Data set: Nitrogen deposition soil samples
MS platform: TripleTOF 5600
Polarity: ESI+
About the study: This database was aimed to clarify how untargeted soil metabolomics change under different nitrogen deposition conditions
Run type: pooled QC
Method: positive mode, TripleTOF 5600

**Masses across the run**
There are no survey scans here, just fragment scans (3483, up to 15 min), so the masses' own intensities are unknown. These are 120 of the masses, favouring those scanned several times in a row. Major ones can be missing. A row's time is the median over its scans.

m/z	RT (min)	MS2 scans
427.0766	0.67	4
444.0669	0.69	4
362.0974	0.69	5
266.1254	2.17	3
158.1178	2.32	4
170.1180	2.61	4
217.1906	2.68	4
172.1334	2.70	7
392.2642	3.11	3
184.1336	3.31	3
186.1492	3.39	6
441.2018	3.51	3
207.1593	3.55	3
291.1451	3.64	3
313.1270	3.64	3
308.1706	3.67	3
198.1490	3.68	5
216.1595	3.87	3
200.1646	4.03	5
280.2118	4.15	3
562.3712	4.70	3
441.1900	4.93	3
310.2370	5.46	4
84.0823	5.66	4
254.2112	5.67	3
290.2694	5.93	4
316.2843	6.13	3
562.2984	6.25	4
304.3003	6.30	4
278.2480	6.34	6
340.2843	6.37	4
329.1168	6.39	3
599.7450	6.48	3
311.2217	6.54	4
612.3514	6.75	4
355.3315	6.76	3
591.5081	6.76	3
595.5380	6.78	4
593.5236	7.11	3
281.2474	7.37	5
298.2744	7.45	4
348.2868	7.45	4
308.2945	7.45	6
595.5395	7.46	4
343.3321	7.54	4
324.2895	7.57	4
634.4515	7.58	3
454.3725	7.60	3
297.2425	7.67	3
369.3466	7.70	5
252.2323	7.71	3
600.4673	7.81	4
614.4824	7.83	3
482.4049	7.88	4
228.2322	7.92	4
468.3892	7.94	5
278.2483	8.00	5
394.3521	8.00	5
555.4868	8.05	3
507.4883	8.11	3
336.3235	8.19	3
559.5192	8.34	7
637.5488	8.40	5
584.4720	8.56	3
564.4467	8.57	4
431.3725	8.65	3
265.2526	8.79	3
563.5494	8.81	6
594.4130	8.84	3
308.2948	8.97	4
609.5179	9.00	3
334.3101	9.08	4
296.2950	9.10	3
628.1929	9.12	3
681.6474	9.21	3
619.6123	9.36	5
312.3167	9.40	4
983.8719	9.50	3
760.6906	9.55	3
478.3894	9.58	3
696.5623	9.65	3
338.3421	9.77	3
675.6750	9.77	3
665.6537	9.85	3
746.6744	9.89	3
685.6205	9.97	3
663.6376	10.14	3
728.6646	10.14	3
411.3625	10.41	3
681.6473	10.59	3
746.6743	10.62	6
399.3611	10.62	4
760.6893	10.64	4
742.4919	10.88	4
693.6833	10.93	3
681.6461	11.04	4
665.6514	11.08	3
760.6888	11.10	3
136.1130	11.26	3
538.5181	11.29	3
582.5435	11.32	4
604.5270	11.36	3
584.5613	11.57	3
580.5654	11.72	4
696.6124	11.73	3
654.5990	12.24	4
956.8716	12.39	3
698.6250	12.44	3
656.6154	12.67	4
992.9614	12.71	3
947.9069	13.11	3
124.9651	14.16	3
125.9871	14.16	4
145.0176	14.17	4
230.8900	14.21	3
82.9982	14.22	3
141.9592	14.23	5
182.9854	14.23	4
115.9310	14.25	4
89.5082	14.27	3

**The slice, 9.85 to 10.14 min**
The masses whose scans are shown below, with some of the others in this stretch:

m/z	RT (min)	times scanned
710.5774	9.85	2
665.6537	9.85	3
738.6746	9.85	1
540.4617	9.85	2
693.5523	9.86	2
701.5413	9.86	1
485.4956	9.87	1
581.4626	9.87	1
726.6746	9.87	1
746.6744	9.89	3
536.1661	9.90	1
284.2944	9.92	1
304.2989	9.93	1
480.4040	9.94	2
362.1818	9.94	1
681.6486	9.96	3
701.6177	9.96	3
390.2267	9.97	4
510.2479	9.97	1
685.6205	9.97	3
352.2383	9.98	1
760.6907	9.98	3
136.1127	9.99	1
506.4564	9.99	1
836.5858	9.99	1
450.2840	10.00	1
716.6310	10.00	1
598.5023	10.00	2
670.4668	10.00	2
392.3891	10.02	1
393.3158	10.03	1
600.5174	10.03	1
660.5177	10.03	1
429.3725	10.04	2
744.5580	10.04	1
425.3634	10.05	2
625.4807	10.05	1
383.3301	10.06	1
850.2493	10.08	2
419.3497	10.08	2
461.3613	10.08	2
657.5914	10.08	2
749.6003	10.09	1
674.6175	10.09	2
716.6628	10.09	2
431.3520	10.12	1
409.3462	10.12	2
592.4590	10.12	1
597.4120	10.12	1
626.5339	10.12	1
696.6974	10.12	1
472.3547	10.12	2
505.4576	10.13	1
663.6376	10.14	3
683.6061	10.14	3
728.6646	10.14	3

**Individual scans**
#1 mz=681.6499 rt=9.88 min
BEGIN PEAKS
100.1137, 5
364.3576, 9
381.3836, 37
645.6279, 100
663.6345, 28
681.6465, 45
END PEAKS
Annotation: C42H85N2O4+; most likely C42H84N2O4 as [M+H]+. No structure assigned. Likely class: Fatty Acyls.
Fragment ions: m/z 100.1137 C6H14N+ | m/z 364.3576 C24H46NO+ | m/z 381.3836 C24H49N2O+ | m/z 645.6279 C42H81N2O2+ (loss of 2 H2O) | m/z 663.6345 C42H83N2O3+ (loss of H2O) | m/z 681.6465 precursor

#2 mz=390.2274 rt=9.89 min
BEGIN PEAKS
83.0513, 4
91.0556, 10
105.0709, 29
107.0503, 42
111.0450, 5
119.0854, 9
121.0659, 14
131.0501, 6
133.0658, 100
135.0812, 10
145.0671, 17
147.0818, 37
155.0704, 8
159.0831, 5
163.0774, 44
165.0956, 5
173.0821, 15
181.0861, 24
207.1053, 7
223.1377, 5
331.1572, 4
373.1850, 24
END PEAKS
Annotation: Ion formula C22H32NO5+; adduct and structure open.
Fragment ions: m/z 91.0556 C7H7+ | m/z 105.0709 C8H9+ | m/z 107.0503 C7H7O+ | m/z 111.0450 C6H7O2+ | m/z 119.0854 C9H11+ | m/z 121.0659 C8H9O+ | m/z 131.0501 C9H7O+ | m/z 133.0658 C9H9O+ | m/z 135.0812 C9H11O+ | m/z 145.0671 C10H9O+ | m/z 147.0818 C10H11O+ | m/z 155.0704 C8H11O3+ | m/z 163.0774 C10H11O2+ | m/z 173.0821 C8H13O4+ | m/z 181.0861 C10H13O3+ | m/z 331.1572 C19H23O5+ (loss of C3H9N)

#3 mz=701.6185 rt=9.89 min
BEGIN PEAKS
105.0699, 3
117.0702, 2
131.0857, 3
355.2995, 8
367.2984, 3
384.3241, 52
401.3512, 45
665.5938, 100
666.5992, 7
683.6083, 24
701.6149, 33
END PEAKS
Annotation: [M+H]+ of C44H80N2O4; a weak lead is CCCCCCC(O)CCCCCCCCCCC(=O)NCc1cccc(CNC(=O)CCCCCCCCCCC(O)CCCCCC)c1 or something close to it. Likely class: Fatty Acyls.
Fragment ions: m/z 665.5938 C44H77N2O2+ (loss of 2 H2O) | m/z 683.6083 C44H79N2O3+ (loss of H2O) | m/z 701.6149 precursor

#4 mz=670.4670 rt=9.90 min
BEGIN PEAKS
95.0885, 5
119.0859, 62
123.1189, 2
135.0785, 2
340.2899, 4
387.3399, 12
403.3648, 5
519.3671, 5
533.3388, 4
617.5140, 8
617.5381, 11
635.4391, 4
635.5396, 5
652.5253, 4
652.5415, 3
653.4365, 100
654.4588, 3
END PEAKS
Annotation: C40H64NO7+; most likely C40H60O7 as [M+NH4]+. No structure assigned. A better scan would help confirm this.
Candidates for C40H60O7 [M+NH4]+, with the chance of each: CCCCCCCCCCCCCCCCCC(=O)OCC(O)C1OC(c2ccc(C)cc2)OC2COC(c3ccc(C)cc3)OC21 0.27 | not listed 0.73
Fragment ions: m/z 119.0859 C9H11+ | m/z 519.3671 C31H51O6+ | m/z 653.4365 C40H61O7+ (loss of NH3)

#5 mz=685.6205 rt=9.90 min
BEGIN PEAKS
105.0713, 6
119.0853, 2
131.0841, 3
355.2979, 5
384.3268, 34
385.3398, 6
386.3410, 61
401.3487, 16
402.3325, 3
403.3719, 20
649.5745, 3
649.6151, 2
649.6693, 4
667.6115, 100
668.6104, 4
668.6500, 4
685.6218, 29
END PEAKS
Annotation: C44H81N2O3+; most likely C44H80N2O3 as [M+H]+. No structure assigned. Likely class: Fatty Acyls.
Candidates for C44H80N2O3 [M+H]+, with the chance of each: CCCCCCCCCCCCCCCCCC(=O)NCc1cccc(CNC(=O)CCCCCCCCCCC(O)CCCCCC)c1 0.23 | CCCCCCCCCCCCCCCCCC(=O)NCc1cccc(CNC(=O)CCCCCCCCCCCCCCCCCO)c1 (in silico) 0.03 | not listed 0.74
Fragment ions: m/z 105.0713 C8H9+ | m/z 384.3268 C26H42NO+ | m/z 385.3398 C22H45N2O3+ | m/z 386.3410 C26H44NO+ | m/z 403.3719 C26H47N2O+ | m/z 667.6115 C44H79N2O2+ (loss of H2O) | m/z 685.6218 precursor

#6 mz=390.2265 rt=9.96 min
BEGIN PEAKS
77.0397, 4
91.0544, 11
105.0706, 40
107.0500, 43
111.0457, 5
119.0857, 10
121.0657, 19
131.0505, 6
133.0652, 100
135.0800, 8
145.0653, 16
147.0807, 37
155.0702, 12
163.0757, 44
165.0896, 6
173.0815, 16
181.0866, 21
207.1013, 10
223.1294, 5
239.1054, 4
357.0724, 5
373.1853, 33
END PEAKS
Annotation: Ion formula C22H32NO5+; adduct and structure open.
Fragment ions: m/z 91.0544 C7H7+ | m/z 105.0706 C8H9+ | m/z 107.0500 C7H7O+ | m/z 111.0457 C6H7O2+ | m/z 119.0857 C9H11+ | m/z 121.0657 C8H9O+ | m/z 131.0505 C9H7O+ | m/z 133.0652 C9H9O+ | m/z 135.0800 C9H11O+ | m/z 145.0653 C10H9O+ | m/z 147.0807 C10H11O+ | m/z 155.0702 C8H11O3+ | m/z 163.0757 C10H11O2+ | m/z 165.0896 C10H13O2+ | m/z 173.0815 C8H13O4+ | m/z 181.0866 C10H13O3+ | m/z 207.1013 C12H15O3+

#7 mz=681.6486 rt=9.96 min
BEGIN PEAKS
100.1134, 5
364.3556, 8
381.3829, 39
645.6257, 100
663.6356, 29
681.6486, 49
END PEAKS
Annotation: C42H85N2O4+; most likely C42H84N2O4 as [M+H]+. No structure assigned. Likely class: Fatty Acyls.
Fragment ions: m/z 100.1134 C6H14N+ | m/z 364.3556 C24H46NO+ | m/z 381.3829 C24H49N2O+ | m/z 645.6257 C42H81N2O2+ (loss of 2 H2O) | m/z 663.6356 C42H83N2O3+ (loss of H2O) | m/z 681.6486 precursor

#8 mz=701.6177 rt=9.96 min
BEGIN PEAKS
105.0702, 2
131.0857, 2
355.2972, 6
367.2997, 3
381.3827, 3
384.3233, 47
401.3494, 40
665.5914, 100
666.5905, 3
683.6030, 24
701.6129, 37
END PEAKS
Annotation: Best ion formula, uncertain: C44H81N2O4+. Likely class: Fatty Acyls.
Fragment ions: m/z 683.6030 C44H79N2O3+ (loss of H2O) | m/z 701.6129 precursor

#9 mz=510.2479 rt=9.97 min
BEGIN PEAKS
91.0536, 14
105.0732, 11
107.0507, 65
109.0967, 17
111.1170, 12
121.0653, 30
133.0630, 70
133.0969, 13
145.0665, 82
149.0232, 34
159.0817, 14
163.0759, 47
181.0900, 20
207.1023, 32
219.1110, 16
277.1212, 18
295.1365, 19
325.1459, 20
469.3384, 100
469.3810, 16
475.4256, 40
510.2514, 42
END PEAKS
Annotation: Best ion formula, uncertain: C29H36NO7+. Another ion of the same compound would help confirm this.
Fragment ions: m/z 91.0536 C7H7+ | m/z 107.0507 C7H7O+ | m/z 111.1170 C8H15+ | m/z 121.0653 C8H9O+ | m/z 145.0665 C10H9O+ | m/z 149.0232 C8H5O3+ | m/z 159.0817 C11H11O+ | m/z 163.0759 C10H11O2+ | m/z 207.1023 C12H15O3+ | m/z 277.1212 C19H17O2+ | m/z 295.1365 C19H19O3+ | m/z 325.1459 C20H21O4+ | m/z 510.2514 precursor

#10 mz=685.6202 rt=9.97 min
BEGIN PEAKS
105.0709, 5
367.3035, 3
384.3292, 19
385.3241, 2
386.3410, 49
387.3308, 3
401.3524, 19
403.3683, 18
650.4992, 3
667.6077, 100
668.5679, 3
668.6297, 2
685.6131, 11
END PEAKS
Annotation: C44H81N2O3+; most likely C44H80N2O3 as [M+H]+. No structure assigned. Likely class: Fatty Acyls.
Candidates for C44H80N2O3 [M+H]+, with the chance of each: CCCCCCCCCCCCCCCCCC(=O)NCc1cccc(CNC(=O)CCCCCCCCCCC(O)CCCCCC)c1 0.23 | CCCCCCCCCCCCCCCCCC(=O)NCc1cccc(CNC(=O)CCCCCCCCCCCCCCCCCO)c1 (in silico) 0.03 | not listed 0.74
Fragment ions: m/z 105.0709 C8H9+ | m/z 384.3292 C26H42NO+ | m/z 386.3410 C26H44NO+ | m/z 401.3524 C26H45N2O+ | m/z 403.3683 C26H47N2O+ | m/z 667.6077 C44H79N2O2+ (loss of H2O)

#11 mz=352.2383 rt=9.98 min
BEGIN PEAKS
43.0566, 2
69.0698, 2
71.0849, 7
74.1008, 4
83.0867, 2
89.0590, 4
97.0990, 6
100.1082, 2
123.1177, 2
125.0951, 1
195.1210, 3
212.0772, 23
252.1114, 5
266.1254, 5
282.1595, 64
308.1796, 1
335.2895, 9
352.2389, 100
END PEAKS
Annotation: [M+H]+ of C22H29N3O, probably CCC(C)(C)c1cc(-n2nc3ccccc3n2)c(O)c(C(C)(C)CC)c1. Likely class: Azoles.
Candidates for C22H29N3O [M+H]+, with the chance of each: CCC(C)(C)c1cc(-n2nc3ccccc3n2)c(O)c(C(C)(C)CC)c1 0.89 | not listed 0.11
Fragment ions: m/z 71.0849 C5H11+ | m/z 252.1114 C15H14N3O+ | m/z 282.1595 C17H20N3O+ (loss of C5H10) | m/z 352.2389 precursor

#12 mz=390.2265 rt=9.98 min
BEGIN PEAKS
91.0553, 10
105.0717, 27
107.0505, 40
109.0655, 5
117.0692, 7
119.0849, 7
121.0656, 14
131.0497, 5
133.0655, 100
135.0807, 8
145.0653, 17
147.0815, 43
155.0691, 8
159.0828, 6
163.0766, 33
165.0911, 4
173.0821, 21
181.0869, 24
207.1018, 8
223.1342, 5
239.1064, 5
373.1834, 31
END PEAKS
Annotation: Ion formula C22H32NO5+; adduct and structure open.
Fragment ions: m/z 91.0553 C7H7+ | m/z 105.0717 C8H9+ | m/z 107.0505 C7H7O+ | m/z 109.0655 C7H9O+ | m/z 117.0692 C9H9+ | m/z 119.0849 C9H11+ | m/z 121.0656 C8H9O+ | m/z 131.0497 C9H7O+ | m/z 133.0655 C9H9O+ | m/z 135.0807 C9H11O+ | m/z 145.0653 C10H9O+ | m/z 147.0815 C10H11O+ | m/z 155.0691 C8H11O3+ | m/z 159.0828 C11H11O+ | m/z 163.0766 C10H11O2+ | m/z 165.0911 C10H13O2+ | m/z 173.0821 C8H13O4+ | m/z 181.0869 C10H13O3+ | m/z 207.1018 C12H15O3+ | m/z 223.1342 C13H19O3+

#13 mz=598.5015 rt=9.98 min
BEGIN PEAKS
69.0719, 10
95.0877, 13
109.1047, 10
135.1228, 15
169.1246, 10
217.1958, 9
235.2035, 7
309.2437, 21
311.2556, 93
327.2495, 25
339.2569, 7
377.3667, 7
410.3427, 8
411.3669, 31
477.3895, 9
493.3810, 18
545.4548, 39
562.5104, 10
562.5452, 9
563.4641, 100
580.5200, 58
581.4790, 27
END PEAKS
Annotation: Ion formula C35H68NO6+; adduct and structure open. A better scan would help confirm this.
Fragment ions: m/z 69.0719 C5H9+ | m/z 169.1246 C10H17O2+ | m/z 217.1958 C16H25+ | m/z 309.2437 C19H33O3+ | m/z 311.2556 C19H35O3+ | m/z 339.2569 C20H35O4+ | m/z 545.4548 C35H61O4+ (loss of 2 H2O + NH3) | m/z 563.4641 C35H63O5+ (loss of H2O + NH3) | m/z 581.4790 C35H65O6+ (loss of NH3)

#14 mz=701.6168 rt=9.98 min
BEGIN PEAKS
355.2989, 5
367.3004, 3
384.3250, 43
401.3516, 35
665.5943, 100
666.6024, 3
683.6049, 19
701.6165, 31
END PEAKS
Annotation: [M+H]+ of C44H80N2O4; a weak lead is CCCCCCC(O)CCCCCCCCCCC(=O)NCc1cccc(CNC(=O)CCCCCCCCCCC(O)CCCCCC)c1 or something close to it. Likely class: Fatty Acyls.
Fragment ions: m/z 384.3250 C26H42NO+ | m/z 401.3516 C26H45N2O+ | m/z 665.5943 C44H77N2O2+ (loss of 2 H2O) | m/z 683.6049 C44H79N2O3+ (loss of H2O) | m/z 701.6165 precursor

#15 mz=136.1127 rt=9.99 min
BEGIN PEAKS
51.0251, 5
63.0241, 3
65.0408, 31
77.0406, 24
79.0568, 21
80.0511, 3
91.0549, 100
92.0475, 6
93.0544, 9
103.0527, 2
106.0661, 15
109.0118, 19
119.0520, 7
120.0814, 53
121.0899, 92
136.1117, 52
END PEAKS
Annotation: Ion formula C9H14N+; adduct and structure open.
Fragment ions: m/z 77.0406 C6H5+ (loss of C3H9N) | m/z 91.0549 C7H7+ (loss of C2H7N) | m/z 106.0661 C7H8N+ (loss of C2H6) | m/z 120.0814 C8H10N+ (loss of CH4) | m/z 136.1117 precursor

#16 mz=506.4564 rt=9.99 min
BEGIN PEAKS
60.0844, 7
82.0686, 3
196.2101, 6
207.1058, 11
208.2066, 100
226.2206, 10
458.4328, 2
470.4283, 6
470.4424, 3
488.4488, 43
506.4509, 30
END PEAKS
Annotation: Tentatively the lipid Cer 32:3;O2 (C32H59NO3, [M+H]+).
Fragment ions: m/z 208.2066 C14H26N+ | m/z 488.4488 C32H58NO2+ (loss of H2O)

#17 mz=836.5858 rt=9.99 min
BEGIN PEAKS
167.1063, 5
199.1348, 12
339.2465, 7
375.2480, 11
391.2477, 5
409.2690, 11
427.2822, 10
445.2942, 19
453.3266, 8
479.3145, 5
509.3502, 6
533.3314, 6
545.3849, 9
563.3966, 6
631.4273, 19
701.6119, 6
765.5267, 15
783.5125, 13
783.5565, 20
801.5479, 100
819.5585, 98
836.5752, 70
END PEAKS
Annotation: C47H82NO11+; most likely C47H78O11 as [M+NH4]+. No structure assigned.
Fragment ions: m/z 167.1063 C10H15O2+ | m/z 199.1348 C11H19O3+ | m/z 427.2822 C27H39O4+ | m/z 453.3266 C26H45O6+ | m/z 509.3502 C29H49O7+ | m/z 533.3314 C27H49O10+ | m/z 545.3849 C33H53O6+ | m/z 563.3966 C33H55O7+ | m/z 631.4273 C37H59O8+ | m/z 701.6119 C45H81O5+ | m/z 765.5267 C47H73O8+ | m/z 783.5565 C44H79O11+ (loss of C3H3N) | m/z 801.5479 C47H77O10+ (loss of H2O + NH3) | m/z 819.5585 C47H79O11+ (loss of NH3)

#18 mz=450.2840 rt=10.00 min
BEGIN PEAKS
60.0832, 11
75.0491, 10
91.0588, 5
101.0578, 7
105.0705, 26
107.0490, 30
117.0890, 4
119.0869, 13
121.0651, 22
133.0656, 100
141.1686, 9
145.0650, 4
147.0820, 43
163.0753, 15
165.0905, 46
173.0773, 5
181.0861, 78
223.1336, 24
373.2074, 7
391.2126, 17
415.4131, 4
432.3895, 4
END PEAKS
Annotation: C25H40NO6+; most likely C25H36O6 as [M+NH4]+. No structure assigned. Likely class: Benzene and substituted derivatives.
Fragment ions: m/z 105.0705 C8H9+ | m/z 107.0490 C7H7O+ | m/z 119.0869 C9H11+ | m/z 121.0651 C8H9O+ | m/z 133.0656 C9H9O+ | m/z 145.0650 C10H9O+ | m/z 147.0820 C10H11O+ | m/z 163.0753 C10H11O2+ | m/z 165.0905 C10H13O2+ | m/z 181.0861 C10H13O3+ | m/z 223.1336 C13H19O3+ | m/z 391.2126 C22H31O6+ (loss of C3H9N)

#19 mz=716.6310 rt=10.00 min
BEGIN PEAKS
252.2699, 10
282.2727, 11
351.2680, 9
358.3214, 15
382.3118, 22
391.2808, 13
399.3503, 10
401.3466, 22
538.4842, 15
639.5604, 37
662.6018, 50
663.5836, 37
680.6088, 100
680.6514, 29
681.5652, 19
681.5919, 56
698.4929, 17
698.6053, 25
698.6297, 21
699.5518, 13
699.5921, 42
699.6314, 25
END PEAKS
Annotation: Neutral losses: H2O + NH3 to 681.5919, HCl to 680.6514, 2 H2O to 680.6088, 3 H2O to 662.6018.

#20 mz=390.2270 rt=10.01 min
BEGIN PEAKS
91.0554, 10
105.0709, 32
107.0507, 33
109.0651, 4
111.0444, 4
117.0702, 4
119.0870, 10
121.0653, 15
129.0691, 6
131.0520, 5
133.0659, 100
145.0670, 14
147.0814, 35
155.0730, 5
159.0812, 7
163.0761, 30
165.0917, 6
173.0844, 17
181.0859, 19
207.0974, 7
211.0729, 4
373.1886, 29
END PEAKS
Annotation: Ion formula C22H32NO5+; adduct and structure open.
Fragment ions: m/z 91.0554 C7H7+ | m/z 105.0709 C8H9+ | m/z 107.0507 C7H7O+ | m/z 109.0651 C7H9O+ | m/z 117.0702 C9H9+ | m/z 119.0870 C9H11+ | m/z 121.0653 C8H9O+ | m/z 129.0691 C10H9+ | m/z 133.0659 C9H9O+ | m/z 145.0670 C10H9O+ | m/z 147.0814 C10H11O+ | m/z 159.0812 C11H11O+ | m/z 163.0761 C10H11O2+ | m/z 165.0917 C10H13O2+ | m/z 181.0859 C10H13O3+

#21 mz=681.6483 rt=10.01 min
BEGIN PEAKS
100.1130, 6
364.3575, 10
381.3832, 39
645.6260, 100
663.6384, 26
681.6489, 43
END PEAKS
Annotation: C42H85N2O4+; most likely C42H84N2O4 as [M+H]+. No structure assigned. Likely class: Fatty Acyls.
Fragment ions: m/z 100.1130 C6H14N+ | m/z 364.3575 C24H46NO+ | m/z 381.3832 C24H49N2O+ | m/z 645.6260 C42H81N2O2+ (loss of 2 H2O) | m/z 663.6384 C42H83N2O3+ (loss of H2O) | m/z 681.6489 precursor

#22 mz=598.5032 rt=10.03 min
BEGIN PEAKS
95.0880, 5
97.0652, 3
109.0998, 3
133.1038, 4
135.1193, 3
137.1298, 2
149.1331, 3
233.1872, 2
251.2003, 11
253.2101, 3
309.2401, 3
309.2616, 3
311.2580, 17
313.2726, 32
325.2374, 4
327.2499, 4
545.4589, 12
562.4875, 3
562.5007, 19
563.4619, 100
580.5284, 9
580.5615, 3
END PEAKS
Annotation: Ion formula C35H68NO6+; adduct and structure open. A better scan would help confirm this.
Fragment ions: m/z 251.2003 C16H27O2+ | m/z 311.2580 C19H35O3+ | m/z 313.2726 C19H37O3+ | m/z 325.2374 C19H33O4+ | m/z 545.4589 C35H61O4+ (loss of 2 H2O + NH3) | m/z 563.4619 C35H63O5+ (loss of H2O + NH3)

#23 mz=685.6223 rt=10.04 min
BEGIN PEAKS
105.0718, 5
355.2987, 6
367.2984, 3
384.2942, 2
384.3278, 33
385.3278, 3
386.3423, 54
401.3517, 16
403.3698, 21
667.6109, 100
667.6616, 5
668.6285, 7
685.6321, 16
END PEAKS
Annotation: C44H81N2O3+; most likely C44H80N2O3 as [M+H]+. No structure assigned. Likely class: Fatty Acyls.
Candidates for C44H80N2O3 [M+H]+, with the chance of each: CCCCCCCCCCCCCCCCCC(=O)NCc1cccc(CNC(=O)CCCCCCCCCCC(O)CCCCCC)c1 0.23 | CCCCCCCCCCCCCCCCCC(=O)NCc1cccc(CNC(=O)CCCCCCCCCCCCCCCCCO)c1 (in silico) 0.03 | not listed 0.74
Fragment ions: m/z 105.0718 C8H9+ | m/z 384.3278 C26H42NO+ | m/z 386.3423 C26H44NO+ | m/z 401.3517 C26H45N2O+ | m/z 403.3698 C26H47N2O+ | m/z 667.6109 C44H79N2O2+ (loss of H2O) | m/z 685.6321 precursor

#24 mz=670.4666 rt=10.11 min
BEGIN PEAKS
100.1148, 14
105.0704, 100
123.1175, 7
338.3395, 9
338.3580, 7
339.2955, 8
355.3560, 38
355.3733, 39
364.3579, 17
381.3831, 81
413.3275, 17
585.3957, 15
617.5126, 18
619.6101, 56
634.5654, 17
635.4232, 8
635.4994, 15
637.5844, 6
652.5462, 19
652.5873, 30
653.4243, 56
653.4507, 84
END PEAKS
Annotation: Best ion formula, uncertain: C40H64NO7+. A better scan would help confirm this.

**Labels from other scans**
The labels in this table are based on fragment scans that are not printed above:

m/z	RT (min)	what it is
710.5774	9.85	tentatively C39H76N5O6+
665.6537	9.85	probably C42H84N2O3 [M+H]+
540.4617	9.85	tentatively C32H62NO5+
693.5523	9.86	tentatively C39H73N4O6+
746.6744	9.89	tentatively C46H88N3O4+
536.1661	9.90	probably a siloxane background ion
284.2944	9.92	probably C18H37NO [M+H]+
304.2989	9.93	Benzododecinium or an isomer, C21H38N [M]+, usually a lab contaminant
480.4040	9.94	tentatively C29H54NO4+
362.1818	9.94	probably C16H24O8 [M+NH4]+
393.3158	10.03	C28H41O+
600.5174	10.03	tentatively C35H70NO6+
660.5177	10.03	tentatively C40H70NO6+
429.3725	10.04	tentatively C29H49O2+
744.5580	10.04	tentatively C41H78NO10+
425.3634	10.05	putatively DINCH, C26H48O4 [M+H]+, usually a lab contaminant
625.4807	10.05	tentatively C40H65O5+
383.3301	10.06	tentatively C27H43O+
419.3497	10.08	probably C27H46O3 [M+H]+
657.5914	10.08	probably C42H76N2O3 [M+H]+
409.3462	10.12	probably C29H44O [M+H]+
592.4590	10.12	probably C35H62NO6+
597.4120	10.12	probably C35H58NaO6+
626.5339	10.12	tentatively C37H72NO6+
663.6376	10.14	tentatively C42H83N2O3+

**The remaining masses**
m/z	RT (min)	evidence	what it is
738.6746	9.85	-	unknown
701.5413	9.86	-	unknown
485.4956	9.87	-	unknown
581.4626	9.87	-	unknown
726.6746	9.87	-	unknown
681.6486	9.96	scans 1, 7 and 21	probably C42H84N2O4 [M+H]+
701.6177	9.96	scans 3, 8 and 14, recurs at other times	tentatively CCCCCCC(O)CCCCCCCCCCC(=O)NCc1cccc(CNC(=O)CCCCCCCCCCC(O)CCCCCC)c1 or an isomer, C44H80N2O4 [M+H]+, usually a lab contaminant (perhaps background, or a peak's tail)
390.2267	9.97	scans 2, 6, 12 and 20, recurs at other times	C22H32NO5+ (perhaps background, or a peak's tail)
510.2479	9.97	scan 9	tentatively C29H36NO7+
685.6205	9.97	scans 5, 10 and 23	probably C44H80N2O3 [M+H]+
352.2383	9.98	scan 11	likely CCC(C)(C)c1cc(-n2nc3ccccc3n2)c(O)c(C(C)(C)CC)c1, C22H29N3O [M+H]+, usually a lab contaminant
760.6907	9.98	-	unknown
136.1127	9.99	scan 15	C9H14N+
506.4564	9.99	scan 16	tentatively Cer 32:3;O2, C32H59NO3 [M+H]+
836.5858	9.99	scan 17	probably C47H78O11 [M+NH4]+
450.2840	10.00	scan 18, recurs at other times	probably C25H36O6 [M+NH4]+ (perhaps background, or a peak's tail)
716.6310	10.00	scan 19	unknown
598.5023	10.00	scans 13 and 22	probably C35H68NO6+
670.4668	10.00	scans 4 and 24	probably C40H60O7 [M+NH4]+
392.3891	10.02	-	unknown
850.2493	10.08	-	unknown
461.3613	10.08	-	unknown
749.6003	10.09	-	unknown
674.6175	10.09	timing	probably [M+NH4]+ of the molecule that gives 657.5914 (C42H76N2O3)
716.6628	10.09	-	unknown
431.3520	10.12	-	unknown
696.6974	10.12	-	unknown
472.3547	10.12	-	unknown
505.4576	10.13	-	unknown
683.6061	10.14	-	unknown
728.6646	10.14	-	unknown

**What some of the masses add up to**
- At 10.08 min, 2 masses probably come from one molecule, C42H76N2O3: 657.5914 [M+H]+ and 674.6175 [M+NH4]+.